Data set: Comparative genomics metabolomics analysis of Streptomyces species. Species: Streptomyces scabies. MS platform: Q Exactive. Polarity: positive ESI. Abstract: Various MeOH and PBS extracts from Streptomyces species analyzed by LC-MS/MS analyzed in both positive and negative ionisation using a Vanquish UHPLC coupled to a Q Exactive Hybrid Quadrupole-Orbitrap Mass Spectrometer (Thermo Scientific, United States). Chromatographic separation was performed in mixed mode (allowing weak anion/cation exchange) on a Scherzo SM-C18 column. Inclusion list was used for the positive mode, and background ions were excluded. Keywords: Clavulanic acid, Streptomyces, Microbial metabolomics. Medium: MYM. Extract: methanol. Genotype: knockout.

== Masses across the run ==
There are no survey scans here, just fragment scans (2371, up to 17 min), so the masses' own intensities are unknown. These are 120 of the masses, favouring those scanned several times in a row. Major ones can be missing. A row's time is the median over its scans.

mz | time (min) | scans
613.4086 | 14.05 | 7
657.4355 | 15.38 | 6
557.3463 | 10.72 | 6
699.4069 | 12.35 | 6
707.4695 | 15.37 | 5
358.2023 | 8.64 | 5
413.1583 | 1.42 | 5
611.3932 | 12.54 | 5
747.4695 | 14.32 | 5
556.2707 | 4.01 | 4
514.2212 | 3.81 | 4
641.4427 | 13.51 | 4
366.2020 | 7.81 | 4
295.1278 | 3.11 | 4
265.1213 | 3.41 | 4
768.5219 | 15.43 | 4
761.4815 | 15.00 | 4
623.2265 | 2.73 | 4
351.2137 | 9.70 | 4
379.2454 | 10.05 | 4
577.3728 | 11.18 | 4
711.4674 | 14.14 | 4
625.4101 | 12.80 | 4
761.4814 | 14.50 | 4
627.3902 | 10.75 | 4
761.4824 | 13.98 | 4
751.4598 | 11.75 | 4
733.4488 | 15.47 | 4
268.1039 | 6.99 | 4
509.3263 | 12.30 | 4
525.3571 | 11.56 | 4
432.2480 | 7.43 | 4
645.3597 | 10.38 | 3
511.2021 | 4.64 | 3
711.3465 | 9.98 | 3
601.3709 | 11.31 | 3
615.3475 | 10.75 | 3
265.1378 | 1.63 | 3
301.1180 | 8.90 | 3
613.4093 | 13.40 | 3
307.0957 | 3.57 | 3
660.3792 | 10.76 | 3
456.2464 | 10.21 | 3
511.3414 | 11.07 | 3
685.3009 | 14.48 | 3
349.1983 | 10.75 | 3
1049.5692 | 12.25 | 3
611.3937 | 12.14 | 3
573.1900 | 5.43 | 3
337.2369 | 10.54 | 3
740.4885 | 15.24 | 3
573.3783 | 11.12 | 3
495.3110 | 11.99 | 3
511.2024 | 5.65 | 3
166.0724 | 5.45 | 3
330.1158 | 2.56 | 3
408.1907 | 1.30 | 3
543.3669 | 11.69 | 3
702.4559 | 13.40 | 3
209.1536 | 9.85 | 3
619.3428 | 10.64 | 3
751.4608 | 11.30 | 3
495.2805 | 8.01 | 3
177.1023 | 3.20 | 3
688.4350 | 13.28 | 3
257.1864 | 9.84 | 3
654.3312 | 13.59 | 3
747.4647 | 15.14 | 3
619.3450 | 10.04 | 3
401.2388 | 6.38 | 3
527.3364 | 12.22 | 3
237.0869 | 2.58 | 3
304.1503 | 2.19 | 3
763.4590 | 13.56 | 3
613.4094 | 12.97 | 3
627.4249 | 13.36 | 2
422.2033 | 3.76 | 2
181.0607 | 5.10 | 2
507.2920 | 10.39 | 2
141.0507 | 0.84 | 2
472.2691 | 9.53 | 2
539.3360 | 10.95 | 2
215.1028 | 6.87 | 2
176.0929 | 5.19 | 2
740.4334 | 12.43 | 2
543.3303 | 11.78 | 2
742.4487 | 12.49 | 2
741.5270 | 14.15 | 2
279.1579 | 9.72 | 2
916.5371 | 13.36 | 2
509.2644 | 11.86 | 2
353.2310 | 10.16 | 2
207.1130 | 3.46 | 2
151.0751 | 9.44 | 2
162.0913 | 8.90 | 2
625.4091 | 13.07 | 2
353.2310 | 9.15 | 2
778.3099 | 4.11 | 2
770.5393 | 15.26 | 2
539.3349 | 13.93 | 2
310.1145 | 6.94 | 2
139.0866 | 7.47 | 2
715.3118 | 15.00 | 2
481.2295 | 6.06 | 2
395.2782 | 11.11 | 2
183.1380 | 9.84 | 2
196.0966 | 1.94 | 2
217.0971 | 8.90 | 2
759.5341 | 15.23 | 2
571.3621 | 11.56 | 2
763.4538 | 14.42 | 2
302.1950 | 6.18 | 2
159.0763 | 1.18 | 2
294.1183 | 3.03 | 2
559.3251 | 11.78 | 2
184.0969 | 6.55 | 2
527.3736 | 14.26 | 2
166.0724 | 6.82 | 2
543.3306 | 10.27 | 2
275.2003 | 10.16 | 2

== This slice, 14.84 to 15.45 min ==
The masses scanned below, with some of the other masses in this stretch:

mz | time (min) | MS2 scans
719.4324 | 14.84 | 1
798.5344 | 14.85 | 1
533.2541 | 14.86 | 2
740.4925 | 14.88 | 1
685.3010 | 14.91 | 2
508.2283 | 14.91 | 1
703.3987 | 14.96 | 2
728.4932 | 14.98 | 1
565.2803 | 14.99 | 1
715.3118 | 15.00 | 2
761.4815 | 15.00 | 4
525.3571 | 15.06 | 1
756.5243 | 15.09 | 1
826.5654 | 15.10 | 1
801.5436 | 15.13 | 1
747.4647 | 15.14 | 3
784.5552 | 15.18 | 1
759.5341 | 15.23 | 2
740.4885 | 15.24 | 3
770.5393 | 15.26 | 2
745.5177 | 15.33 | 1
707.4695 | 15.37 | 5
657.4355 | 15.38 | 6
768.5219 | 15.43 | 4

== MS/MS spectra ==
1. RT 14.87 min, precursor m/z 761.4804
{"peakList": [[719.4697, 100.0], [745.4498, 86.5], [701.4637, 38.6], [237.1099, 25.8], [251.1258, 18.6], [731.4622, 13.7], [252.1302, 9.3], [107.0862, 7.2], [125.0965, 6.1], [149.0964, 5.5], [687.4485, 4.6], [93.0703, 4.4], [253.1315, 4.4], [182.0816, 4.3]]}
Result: Ion C41H70NaO11+, likely [M+Na]+ of C41H70O11; structure open. A better scan would help confirm this. Confidence 0.89.
Ranked candidates for C41H70O11 [M+Na]+: COC1CC(CC2CCC(C)C(C(C)C(=O)O)O2)OC2(OC(C)(C3CCC(C)(C4OC(C5OC(CO)(OC)C(C)CC5C)CC4C)O3)CC2C)C1C, p=7%; COC1CC(CC2CCC(C)C(C(C)C(=O)O)O2)OC2(OC(C)(C3CCC(C)(C4OC(C5OC(OC)(OC)C(C)CC5C)CC4C)O3)CC2C)C1C (in silico), p=3%; something else, p=90%

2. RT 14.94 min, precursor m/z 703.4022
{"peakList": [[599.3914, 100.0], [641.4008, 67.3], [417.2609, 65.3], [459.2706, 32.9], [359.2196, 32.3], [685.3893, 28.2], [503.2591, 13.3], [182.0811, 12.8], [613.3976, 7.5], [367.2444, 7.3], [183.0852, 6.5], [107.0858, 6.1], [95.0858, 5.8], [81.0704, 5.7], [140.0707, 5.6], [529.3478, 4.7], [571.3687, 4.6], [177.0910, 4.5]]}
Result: Fragments with one fitting formula: 140.0707 C7H10NO2+, 107.0858 C8H11+, 95.0858 C7H11+, 81.0704 C6H9+.

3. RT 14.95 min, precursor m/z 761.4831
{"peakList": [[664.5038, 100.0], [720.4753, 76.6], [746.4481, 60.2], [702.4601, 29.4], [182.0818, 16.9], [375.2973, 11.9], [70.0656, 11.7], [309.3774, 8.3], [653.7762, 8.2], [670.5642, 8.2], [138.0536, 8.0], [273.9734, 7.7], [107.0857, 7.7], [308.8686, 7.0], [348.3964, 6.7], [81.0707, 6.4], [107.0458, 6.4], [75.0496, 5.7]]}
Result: Fragments with one fitting formula: 107.0857 C8H11+, 70.0656 C4H8N+.

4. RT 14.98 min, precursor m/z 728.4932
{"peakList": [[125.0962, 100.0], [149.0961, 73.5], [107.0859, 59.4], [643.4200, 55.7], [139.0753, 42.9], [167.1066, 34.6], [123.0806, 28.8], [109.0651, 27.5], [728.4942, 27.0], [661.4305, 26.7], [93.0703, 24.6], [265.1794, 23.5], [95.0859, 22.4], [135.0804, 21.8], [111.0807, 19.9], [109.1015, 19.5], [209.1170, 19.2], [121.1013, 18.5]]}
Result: Ion C39H70NO11+, likely [M+NH4]+ of C39H66O11; structure open. Confidence 0.98.

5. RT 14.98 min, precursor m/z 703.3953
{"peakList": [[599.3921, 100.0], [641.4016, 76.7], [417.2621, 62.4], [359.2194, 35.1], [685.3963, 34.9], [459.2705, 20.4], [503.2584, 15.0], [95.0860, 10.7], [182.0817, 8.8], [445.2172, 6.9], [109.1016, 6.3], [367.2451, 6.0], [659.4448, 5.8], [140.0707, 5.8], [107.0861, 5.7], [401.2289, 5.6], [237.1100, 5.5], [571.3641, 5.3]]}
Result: Fragments with one fitting formula: 140.0707 C7H10NO2+, 109.1016 C8H13+, 107.0861 C8H11+, 95.0860 C7H11+.

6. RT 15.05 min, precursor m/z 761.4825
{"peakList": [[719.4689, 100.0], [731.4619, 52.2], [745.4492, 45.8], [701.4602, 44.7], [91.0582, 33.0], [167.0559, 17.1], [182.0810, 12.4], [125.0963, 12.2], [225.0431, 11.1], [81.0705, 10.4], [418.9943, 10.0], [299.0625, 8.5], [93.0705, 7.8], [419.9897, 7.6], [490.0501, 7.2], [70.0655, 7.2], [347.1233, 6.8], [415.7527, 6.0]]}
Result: Ion formula C41H70NaO11+; adduct and structure open. A better scan would help confirm this.

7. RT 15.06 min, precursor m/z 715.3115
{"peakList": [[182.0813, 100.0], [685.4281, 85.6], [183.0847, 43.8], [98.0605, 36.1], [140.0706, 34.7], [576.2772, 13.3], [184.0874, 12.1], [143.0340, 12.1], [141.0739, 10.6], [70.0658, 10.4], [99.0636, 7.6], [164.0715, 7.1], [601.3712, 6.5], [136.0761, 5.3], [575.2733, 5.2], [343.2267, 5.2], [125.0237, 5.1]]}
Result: Fragments with one fitting formula: 143.0340 C6H7O4+, 140.0706 C7H10NO2+, 136.0761 C8H10NO+, 98.0605 C5H8NO+, 70.0658 C4H8N+.

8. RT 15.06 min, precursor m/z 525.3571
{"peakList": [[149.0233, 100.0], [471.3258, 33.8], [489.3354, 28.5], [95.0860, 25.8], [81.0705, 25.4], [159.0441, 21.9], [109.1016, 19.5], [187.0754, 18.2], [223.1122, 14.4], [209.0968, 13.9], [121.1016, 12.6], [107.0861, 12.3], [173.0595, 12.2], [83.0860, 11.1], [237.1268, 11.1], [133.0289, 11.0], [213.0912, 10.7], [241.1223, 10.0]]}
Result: Assigned ions: 489.3354 C33H45O3+, 471.3258 C33H43O2+, 149.0233 C8H5O3+. Formula only (level 4): ion C33H49O5+; adduct uncertain.

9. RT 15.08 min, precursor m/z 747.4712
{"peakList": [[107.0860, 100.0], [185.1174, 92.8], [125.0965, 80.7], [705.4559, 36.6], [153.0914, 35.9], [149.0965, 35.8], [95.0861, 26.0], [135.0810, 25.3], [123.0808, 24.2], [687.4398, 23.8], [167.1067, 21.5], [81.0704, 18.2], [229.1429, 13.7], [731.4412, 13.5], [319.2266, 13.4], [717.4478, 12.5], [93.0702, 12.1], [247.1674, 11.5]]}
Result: Fragments with one fitting formula: 153.0914 C9H13O2+, 149.0965 C10H13O+, 125.0965 C8H13O+, 107.0860 C8H11+, 95.0861 C7H11+.

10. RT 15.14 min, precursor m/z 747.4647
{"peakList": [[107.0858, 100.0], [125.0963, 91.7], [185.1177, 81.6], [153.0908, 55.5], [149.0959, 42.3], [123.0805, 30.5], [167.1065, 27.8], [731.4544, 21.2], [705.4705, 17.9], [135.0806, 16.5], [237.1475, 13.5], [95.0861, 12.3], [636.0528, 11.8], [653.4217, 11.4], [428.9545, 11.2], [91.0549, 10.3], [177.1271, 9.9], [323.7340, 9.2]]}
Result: [M+Na]+ of C40H68O11; a weak lead is Nigericin, COC1CC(CC2CCC(C)C(C(C)C(=O)O)O2)OC2(OC(C)(C3CCC(C)(C4OC(C5OC(O)(CO)C(C)CC5C)CC4C)O3)CC2C)C1C or something close to it. A better scan would help confirm this. Confidence 0.58.
Ranked candidates for C40H68O11 [M+Na]+: Nigericin, COC1CC(CC2CCC(C)C(C(C)C(=O)O)O2)OC2(OC(C)(C3CCC(C)(C4OC(C5OC(O)(CO)C(C)CC5C)CC4C)O3)CC2C)C1C, p=42%; Abierixin, COC1CC(CC(O)CCC(C)C=C(C)C(=O)O)OC2(OC(C)(C3CCC(C)(C4OC(C5OC(O)(CO)C(C)CC5C)CC4C)O3)CC2C)C1C, p=5%; COC1CC(CC(O)CCC(C)=CC(C)C(=O)O)OC2(OC(C)(C3CCC(C)(C4OC(C5OC(O)(CO)C(C)CC5C)CC4C)O3)CC2C)C1C, p=5%; something else, p=48%

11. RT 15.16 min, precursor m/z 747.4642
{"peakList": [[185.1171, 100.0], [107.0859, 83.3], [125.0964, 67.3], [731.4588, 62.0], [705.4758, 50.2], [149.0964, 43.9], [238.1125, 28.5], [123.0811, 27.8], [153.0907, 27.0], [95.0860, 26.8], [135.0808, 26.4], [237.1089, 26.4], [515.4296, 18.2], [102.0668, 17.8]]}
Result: [M+Na]+ of C40H68O11; a weak lead is Nigericin, COC1CC(CC2CCC(C)C(C(C)C(=O)O)O2)OC2(OC(C)(C3CCC(C)(C4OC(C5OC(O)(CO)C(C)CC5C)CC4C)O3)CC2C)C1C or something close to it. A better scan would help confirm this. Confidence 0.53.
Ranked candidates for C40H68O11 [M+Na]+: Nigericin, COC1CC(CC2CCC(C)C(C(C)C(=O)O)O2)OC2(OC(C)(C3CCC(C)(C4OC(C5OC(O)(CO)C(C)CC5C)CC4C)O3)CC2C)C1C, p=37%; Abierixin, COC1CC(CC(O)CCC(C)C=C(C)C(=O)O)OC2(OC(C)(C3CCC(C)(C4OC(C5OC(O)(CO)C(C)CC5C)CC4C)O3)CC2C)C1C, p=5%; COC1CC(CC(O)CCC(C)=CC(C)C(=O)O)OC2(OC(C)(C3CCC(C)(C4OC(C5OC(O)(CO)C(C)CC5C)CC4C)O3)CC2C)C1C, p=4%; something else, p=54%

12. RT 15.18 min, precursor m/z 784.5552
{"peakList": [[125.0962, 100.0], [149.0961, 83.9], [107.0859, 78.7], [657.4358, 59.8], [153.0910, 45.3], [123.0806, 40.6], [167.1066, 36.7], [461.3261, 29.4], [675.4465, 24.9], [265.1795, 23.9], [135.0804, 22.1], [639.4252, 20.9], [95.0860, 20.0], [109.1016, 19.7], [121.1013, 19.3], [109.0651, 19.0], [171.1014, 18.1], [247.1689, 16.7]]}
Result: Peaks explained: 153.0910 C9H13O2+, 149.0961 C10H13O+, 125.0962 C8H13O+, 107.0859 C8H11+. Ion C43H78NO11+, likely [M+NH4]+ of C43H74O11; structure open. Confidence 0.91.

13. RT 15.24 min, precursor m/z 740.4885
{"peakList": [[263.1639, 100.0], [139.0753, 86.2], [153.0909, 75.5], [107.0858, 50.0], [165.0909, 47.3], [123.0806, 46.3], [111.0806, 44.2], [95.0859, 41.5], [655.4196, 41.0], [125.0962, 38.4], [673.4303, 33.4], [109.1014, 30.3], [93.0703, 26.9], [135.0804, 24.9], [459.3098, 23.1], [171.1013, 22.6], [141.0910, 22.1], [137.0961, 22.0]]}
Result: Formula candidates: C47H66NO6+, score 0.46; C40H71NO9P+, score 0.17. Fragments with one fitting formula: 125.0962 C8H13O+, 123.0806 C8H11O+, 111.0806 C7H11O+, 107.0858 C8H11+, 95.0859 C7H11+.

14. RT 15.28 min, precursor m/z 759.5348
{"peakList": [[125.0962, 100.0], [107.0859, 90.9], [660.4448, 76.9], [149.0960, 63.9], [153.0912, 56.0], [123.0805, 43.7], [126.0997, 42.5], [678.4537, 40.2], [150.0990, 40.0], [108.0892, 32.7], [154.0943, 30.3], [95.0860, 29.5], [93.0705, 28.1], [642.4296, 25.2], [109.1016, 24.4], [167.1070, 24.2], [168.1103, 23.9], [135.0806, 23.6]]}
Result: Ion formula probably C40H75N2O11+. Another ion of the same compound would help confirm this. Confidence 0.65.

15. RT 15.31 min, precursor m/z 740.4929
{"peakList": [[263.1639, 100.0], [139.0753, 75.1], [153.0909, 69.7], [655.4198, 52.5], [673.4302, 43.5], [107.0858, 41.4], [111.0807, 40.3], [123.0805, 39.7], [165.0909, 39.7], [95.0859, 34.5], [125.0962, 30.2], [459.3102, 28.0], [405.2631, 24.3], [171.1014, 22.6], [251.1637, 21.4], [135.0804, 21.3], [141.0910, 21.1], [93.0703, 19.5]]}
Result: Assigned ions: 673.4302 C39H61O9+, 655.4198 C39H59O8+, 263.1639 C16H23O3+, 153.0909 C9H13O2+, 139.0753 C8H11O2+, 107.0858 C8H11+. Ion C40H70NO11+, likely [M+NH4]+ of C40H66O11; structure open. Confidence 0.89.

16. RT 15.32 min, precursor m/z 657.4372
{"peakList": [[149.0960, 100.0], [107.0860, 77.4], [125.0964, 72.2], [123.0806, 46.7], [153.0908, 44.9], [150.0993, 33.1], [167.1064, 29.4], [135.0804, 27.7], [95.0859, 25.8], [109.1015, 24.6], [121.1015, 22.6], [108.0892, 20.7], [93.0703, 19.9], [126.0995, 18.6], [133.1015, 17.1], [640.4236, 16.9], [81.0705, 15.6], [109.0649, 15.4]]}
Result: Assigned product ions: 149.0960 C10H13O+, 125.0964 C8H13O+, 123.0806 C8H11O+, 107.0860 C8H11+. [M+H]+ of C39H60O8; a weak lead is C=CC=CCCC1OC2CCC3(C)OC4C(O)CC5(C)OC(CCC=C(C)C(C)=CC=O)C(C)CC5OC4CC3OC2CCC1(C)O or something close to it. Confidence 0.51.
Ranked candidates for C39H60O8 [M+H]+: C=CC=CCCC1OC2CCC3(C)OC4C(O)CC5(C)OC(CCC=C(C)C(C)=CC=O)C(C)CC5OC4CC3OC2CCC1(C)O, p=15%; C=CC=CCCC1CC(C)(O)CC2OC3CC4OC5CC(C)C(CCC=C(C)C(C)=CC=O)OC5(C)CC(O)C4OC3(C)CCC2O1, p=10%; something else, p=75%

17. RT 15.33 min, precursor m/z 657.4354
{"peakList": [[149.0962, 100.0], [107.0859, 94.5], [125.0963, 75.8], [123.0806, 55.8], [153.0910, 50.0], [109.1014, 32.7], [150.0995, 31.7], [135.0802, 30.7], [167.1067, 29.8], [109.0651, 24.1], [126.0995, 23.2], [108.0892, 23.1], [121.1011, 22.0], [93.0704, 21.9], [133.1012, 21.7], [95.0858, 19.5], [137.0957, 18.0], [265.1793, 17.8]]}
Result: Fragment formulas: 149.0962 C10H13O+, 125.0963 C8H13O+, 123.0806 C8H11O+, 107.0859 C8H11+. [M+H]+ of C39H60O8; a weak lead is C=CC=CCCC1OC2CCC3(C)OC4C(O)CC5(C)OC(CCC=C(C)C(C)=CC=O)C(C)CC5OC4CC3OC2CCC1(C)O or something close to it. Confidence 0.51.
Ranked candidates for C39H60O8 [M+H]+: C=CC=CCCC1OC2CCC3(C)OC4C(O)CC5(C)OC(CCC=C(C)C(C)=CC=O)C(C)CC5OC4CC3OC2CCC1(C)O, p=15%; C=CC=CCCC1CC(C)(O)CC2OC3CC4OC5CC(C)C(CCC=C(C)C(C)=CC=O)OC5(C)CC(O)C4OC3(C)CCC2O1, p=10%; something else, p=75%

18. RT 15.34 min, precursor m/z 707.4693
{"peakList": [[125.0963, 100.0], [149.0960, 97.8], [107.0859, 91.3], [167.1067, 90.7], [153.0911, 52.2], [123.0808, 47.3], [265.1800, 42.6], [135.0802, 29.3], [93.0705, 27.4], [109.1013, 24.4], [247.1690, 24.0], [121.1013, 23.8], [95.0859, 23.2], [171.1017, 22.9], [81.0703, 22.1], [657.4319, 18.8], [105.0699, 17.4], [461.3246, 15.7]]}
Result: Assigned product ions: 149.0960 C10H13O+, 125.0963 C8H13O+. Ion formula C40H67O10+; adduct and structure open. Confidence 0.93.

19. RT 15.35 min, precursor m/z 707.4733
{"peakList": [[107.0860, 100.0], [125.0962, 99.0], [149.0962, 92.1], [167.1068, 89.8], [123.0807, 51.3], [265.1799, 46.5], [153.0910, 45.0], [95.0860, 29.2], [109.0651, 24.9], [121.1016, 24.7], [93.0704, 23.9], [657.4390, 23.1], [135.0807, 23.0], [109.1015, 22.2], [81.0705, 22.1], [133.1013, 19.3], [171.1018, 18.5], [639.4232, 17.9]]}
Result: Assigned ions: 265.1799 C16H25O3+, 167.1068 C10H15O2+, 149.0962 C10H13O+, 125.0962 C8H13O+, 123.0807 C8H11O+, 107.0860 C8H11+. Ion formula C40H67O10+; adduct and structure open. Confidence 0.93.

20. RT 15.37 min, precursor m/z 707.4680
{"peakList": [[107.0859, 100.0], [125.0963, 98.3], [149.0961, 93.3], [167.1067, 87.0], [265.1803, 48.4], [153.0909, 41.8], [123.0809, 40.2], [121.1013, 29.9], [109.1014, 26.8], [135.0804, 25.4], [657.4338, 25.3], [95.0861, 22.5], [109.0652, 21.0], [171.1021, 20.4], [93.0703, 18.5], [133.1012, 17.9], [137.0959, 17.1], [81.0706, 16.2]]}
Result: Formula candidates: C47H63O5+, score 0.22; C35H67N2O12+, score 0.13. Fragments with one fitting formula: 149.0961 C10H13O+, 125.0963 C8H13O+, 123.0809 C8H11O+, 121.1013 C9H13+, 107.0859 C8H11+.

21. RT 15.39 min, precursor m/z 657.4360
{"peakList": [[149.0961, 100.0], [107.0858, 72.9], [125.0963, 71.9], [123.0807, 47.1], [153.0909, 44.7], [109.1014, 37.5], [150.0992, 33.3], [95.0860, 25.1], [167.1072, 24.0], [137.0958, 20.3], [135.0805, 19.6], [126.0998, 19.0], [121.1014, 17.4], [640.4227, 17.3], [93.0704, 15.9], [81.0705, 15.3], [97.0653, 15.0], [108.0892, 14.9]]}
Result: Peaks explained: 153.0909 C9H13O2+, 149.0961 C10H13O+, 125.0963 C8H13O+, 123.0807 C8H11O+, 109.1014 C8H13+, 107.0858 C8H11+. [M+H]+ of C39H60O8; a weak lead is C=CC=CCCC1OC2CCC3(C)OC4C(O)CC5(C)OC(CCC=C(C)C(C)=CC=O)C(C)CC5OC4CC3OC2CCC1(C)O or something close to it. Confidence 0.51.
Ranked candidates for C39H60O8 [M+H]+: C=CC=CCCC1OC2CCC3(C)OC4C(O)CC5(C)OC(CCC=C(C)C(C)=CC=O)C(C)CC5OC4CC3OC2CCC1(C)O, p=15%; C=CC=CCCC1CC(C)(O)CC2OC3CC4OC5CC(C)C(CCC=C(C)C(C)=CC=O)OC5(C)CC(O)C4OC3(C)CCC2O1, p=10%; something else, p=75%

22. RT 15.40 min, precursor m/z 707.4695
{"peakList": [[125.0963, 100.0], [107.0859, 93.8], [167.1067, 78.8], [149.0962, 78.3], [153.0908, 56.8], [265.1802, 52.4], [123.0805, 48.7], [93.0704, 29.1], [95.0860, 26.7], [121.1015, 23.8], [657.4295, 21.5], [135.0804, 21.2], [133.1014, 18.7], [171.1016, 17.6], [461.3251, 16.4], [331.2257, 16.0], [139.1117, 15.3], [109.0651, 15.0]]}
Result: Fragments: 167.1067 C10H15O2+, 125.0963 C8H13O+, 107.0859 C8H11+. Ion formula C40H67O10+; adduct and structure open. Confidence 0.93.

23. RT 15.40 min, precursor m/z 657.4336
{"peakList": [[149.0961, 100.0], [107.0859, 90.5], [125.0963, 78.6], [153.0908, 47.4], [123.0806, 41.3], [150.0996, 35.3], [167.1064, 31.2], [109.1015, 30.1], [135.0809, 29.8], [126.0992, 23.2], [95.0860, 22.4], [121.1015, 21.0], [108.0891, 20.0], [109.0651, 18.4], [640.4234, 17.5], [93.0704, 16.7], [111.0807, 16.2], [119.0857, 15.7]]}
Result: Fragment formulas: 149.0961 C10H13O+, 125.0963 C8H13O+, 107.0859 C8H11+. [M+H]+ of C39H60O8; a weak lead is C=CC=CCCC1OC2CCC3(C)OC4C(O)CC5(C)OC(CCC=C(C)C(C)=CC=O)C(C)CC5OC4CC3OC2CCC1(C)O or something close to it. Confidence 0.51.
Ranked candidates for C39H60O8 [M+H]+: C=CC=CCCC1OC2CCC3(C)OC4C(O)CC5(C)OC(CCC=C(C)C(C)=CC=O)C(C)CC5OC4CC3OC2CCC1(C)O, p=15%; C=CC=CCCC1CC(C)(O)CC2OC3CC4OC5CC(C)C(CCC=C(C)C(C)=CC=O)OC5(C)CC(O)C4OC3(C)CCC2O1, p=10%; something else, p=75%

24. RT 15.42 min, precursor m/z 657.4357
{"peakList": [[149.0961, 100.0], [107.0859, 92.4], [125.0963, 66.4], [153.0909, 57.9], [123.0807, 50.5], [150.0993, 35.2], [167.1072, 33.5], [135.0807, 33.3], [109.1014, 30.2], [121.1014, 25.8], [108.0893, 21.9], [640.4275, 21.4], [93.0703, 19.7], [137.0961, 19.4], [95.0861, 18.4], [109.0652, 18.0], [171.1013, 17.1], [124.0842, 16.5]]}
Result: Assigned ions: 149.0961 C10H13O+, 125.0963 C8H13O+, 107.0859 C8H11+. [M+H]+ of C39H60O8; a weak lead is C=CC=CCCC1OC2CCC3(C)OC4C(O)CC5(C)OC(CCC=C(C)C(C)=CC=O)C(C)CC5OC4CC3OC2CCC1(C)O or something close to it. Confidence 0.51.
Ranked candidates for C39H60O8 [M+H]+: C=CC=CCCC1OC2CCC3(C)OC4C(O)CC5(C)OC(CCC=C(C)C(C)=CC=O)C(C)CC5OC4CC3OC2CCC1(C)O, p=15%; C=CC=CCCC1CC(C)(O)CC2OC3CC4OC5CC(C)C(CCC=C(C)C(C)=CC=O)OC5(C)CC(O)C4OC3(C)CCC2O1, p=10%; something else, p=75%

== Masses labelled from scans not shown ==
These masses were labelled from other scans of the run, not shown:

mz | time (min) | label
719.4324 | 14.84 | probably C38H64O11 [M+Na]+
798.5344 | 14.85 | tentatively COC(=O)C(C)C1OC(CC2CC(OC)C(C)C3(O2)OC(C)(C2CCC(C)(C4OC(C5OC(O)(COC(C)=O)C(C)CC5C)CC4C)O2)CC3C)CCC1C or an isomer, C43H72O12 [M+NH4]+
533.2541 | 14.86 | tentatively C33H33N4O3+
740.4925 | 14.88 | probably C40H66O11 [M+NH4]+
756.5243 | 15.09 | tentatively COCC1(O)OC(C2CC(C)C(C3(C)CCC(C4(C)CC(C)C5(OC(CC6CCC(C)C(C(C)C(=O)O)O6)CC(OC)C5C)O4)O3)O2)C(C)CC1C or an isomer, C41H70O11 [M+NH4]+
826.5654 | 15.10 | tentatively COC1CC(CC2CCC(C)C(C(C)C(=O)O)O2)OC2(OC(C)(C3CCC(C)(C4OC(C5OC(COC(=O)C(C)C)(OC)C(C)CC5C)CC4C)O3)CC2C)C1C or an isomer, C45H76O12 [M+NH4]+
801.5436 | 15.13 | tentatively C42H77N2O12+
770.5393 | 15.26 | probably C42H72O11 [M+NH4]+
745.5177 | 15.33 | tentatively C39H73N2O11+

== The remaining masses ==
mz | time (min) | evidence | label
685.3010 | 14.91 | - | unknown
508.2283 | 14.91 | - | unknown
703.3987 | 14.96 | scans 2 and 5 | unknown
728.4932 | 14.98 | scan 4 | probably C39H66O11 [M+NH4]+
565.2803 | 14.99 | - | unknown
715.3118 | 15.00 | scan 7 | unknown
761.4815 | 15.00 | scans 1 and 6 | probably C41H70O11 [M+Na]+
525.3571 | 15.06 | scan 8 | C33H49O5+
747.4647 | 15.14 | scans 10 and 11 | tentatively Nigericin or an isomer, C40H68O11 [M+Na]+
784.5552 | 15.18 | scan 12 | probably C43H74O11 [M+NH4]+
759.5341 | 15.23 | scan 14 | tentatively C40H75N2O11+
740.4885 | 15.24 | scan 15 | probably C40H66O11 [M+NH4]+
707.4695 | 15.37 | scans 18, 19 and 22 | C40H67O10+
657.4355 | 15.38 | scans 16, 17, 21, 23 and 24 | tentatively C=CC=CCCC1OC2CCC3(C)OC4C(O)CC5(C)OC(CCC=C(C)C(C)=CC=O)C(C)CC5OC4CC3OC2CCC1(C)O or an isomer, C39H60O8 [M+H]+
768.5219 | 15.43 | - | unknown